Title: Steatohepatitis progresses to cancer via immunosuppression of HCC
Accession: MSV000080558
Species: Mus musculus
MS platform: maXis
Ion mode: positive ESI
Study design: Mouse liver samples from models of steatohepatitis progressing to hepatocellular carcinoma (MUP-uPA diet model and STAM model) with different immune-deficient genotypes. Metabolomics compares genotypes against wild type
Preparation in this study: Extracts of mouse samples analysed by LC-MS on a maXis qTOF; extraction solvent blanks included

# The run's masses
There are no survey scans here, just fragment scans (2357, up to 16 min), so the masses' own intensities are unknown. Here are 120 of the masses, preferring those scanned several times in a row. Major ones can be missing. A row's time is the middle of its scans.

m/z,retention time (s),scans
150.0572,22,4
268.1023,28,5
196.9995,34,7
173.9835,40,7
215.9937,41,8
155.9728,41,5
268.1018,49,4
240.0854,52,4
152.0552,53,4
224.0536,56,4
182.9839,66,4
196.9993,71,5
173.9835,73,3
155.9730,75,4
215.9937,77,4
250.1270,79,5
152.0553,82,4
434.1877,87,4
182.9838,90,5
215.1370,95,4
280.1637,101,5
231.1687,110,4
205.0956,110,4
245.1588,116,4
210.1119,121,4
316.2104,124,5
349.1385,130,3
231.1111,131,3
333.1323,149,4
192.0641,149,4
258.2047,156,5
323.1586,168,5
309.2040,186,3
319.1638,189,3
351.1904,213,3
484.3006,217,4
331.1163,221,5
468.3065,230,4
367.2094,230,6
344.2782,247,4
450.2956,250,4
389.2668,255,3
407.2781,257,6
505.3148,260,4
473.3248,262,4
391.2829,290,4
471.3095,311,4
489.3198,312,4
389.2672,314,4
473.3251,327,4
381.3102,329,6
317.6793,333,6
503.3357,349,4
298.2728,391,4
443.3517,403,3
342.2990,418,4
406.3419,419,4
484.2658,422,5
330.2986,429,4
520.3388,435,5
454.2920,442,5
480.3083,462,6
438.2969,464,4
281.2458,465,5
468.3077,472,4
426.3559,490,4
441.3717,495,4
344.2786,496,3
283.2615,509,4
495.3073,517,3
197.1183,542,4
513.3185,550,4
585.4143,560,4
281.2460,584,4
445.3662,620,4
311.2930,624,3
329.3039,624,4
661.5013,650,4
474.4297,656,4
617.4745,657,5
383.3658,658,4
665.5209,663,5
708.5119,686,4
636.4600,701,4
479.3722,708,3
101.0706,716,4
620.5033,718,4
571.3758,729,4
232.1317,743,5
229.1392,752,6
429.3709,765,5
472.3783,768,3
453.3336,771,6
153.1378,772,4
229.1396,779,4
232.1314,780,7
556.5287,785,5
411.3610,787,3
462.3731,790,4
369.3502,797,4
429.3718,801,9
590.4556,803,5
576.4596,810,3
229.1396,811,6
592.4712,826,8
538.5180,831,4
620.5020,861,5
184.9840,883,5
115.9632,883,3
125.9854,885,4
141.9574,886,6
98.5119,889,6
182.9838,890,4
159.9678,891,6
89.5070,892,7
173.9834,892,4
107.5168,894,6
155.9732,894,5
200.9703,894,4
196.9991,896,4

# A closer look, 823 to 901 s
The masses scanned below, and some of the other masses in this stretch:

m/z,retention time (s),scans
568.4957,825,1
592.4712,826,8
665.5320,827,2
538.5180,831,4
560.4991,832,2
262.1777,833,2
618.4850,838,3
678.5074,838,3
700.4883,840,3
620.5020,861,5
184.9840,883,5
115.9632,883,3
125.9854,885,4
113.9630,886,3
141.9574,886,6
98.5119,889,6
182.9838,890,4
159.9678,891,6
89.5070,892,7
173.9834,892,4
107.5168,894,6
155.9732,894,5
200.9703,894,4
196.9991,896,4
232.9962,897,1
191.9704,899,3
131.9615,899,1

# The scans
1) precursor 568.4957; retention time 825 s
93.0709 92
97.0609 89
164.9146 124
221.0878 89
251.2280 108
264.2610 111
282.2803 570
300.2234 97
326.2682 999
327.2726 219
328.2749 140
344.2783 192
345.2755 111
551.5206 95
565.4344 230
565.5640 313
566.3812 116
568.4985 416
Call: Best ion formula, uncertain: C34H66NO5+. This scan alone may not settle the call.

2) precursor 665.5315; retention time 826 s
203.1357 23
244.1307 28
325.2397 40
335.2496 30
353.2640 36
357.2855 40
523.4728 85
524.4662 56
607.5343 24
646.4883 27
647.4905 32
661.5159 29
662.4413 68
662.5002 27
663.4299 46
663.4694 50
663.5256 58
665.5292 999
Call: Best ion formula, uncertain: C38H74NaO7+. The call may need more than this one scan.

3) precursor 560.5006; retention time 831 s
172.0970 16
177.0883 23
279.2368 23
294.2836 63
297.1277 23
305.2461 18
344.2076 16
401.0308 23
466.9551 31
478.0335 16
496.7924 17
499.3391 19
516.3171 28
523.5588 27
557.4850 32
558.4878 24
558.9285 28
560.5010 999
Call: Best ion formula, uncertain: C36H66NO3+. This scan alone may not settle the call.

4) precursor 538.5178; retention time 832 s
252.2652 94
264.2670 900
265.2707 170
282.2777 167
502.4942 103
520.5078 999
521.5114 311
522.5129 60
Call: The fragments point to ceramide: Cer 18:1;O2/16:0, C34H67NO3, [M+H]+. Double-bond positions are not determined.
Peak assignments:
- 520.5078: C34H66NO2+
- 502.4942: C34H64NO+
- 282.2777: C18H36NO+
- 264.2670: C18H34N+

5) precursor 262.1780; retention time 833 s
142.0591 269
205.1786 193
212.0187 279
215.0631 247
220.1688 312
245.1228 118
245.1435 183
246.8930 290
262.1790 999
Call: Best ion formula, uncertain: C16H24NO2+. This scan alone may not settle the call.

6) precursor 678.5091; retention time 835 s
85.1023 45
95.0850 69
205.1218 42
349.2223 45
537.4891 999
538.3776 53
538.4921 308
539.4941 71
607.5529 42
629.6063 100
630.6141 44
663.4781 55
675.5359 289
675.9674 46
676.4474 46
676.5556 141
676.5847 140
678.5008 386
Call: Best ion formula, uncertain: C36H73NO8P+. This scan alone may not settle the call.

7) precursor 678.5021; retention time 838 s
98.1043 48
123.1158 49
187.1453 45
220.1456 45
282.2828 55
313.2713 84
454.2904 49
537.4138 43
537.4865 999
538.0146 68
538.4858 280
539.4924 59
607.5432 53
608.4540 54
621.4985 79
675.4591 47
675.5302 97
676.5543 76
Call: Level 3: PE 31:0 | C36H72NO8P | [M+H]+. Only the total of carbons and double bonds is known.
Peak assignments:
- 537.4865: C34H65O4+
- 454.2904: C21H45NO7P+
- 313.2713: C19H37O3+
- 123.1158: C9H15+

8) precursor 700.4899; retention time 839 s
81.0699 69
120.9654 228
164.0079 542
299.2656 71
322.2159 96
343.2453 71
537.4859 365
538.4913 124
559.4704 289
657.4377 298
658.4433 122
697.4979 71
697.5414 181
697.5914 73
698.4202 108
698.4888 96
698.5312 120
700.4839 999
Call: Appears at about the same time as scan 7, and the two masses fit one molecule, C36H72NO8P, as [M+H]+ there and [M+Na]+ here. Tentatively the lipid PE 31:0 (C36H72NO8P, [M+Na]+). Another ion of the same compound would help confirm this.
Peak assignments:
- 700.4839: C36H72NNaO8P+ precursor
- 537.4859: C34H65O4+
- 322.2159: C22H28NO+
- 164.0079: C2H8NNaO4P+
- 81.0699: C6H9+

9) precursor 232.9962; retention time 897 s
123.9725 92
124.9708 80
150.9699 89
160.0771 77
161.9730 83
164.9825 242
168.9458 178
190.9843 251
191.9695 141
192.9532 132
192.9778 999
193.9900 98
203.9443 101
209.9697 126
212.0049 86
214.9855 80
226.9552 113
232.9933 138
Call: Likely inorganic or metal-containing ion.

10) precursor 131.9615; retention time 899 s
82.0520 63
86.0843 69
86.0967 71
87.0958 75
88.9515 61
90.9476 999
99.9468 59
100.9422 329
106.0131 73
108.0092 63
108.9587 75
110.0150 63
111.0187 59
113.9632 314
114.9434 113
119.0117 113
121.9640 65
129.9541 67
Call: Likely inorganic or metal-containing ion.

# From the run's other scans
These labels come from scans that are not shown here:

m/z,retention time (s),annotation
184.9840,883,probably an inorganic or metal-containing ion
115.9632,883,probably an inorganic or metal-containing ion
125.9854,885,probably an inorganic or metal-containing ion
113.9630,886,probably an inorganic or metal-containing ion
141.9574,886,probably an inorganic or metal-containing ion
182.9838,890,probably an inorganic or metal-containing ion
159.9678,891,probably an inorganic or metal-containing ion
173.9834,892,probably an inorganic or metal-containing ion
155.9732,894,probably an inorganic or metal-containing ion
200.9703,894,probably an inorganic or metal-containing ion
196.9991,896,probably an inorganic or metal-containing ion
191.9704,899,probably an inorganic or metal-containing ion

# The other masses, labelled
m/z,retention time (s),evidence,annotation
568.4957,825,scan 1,tentatively C34H66NO5+
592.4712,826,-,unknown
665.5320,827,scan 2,tentatively C38H74NaO7+
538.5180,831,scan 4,"Cer 18:1;O2/16:0, C34H67NO3 [M+H]+"
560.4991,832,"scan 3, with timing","tentatively C36H66NO3+, though it may just be [M+Na]+ of the molecule that gives 538.5180 (Cer 18:1;O2/16:0)"
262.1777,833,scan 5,tentatively C16H24NO2+
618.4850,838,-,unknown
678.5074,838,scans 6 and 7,"PE 31:0, C36H72NO8P [M+H]+"
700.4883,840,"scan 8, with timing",probably [M+Na]+ of the molecule that gives 678.5074 (PE 31:0)
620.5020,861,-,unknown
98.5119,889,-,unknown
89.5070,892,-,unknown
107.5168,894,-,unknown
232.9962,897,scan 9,probably an inorganic or metal-containing ion
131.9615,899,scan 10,probably an inorganic or metal-containing ion

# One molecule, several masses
- At 838 s, 2 masses probably come from one molecule, PE 31:0 (C36H72NO8P): 678.5074 [M+H]+ and 700.4883 [M+Na]+.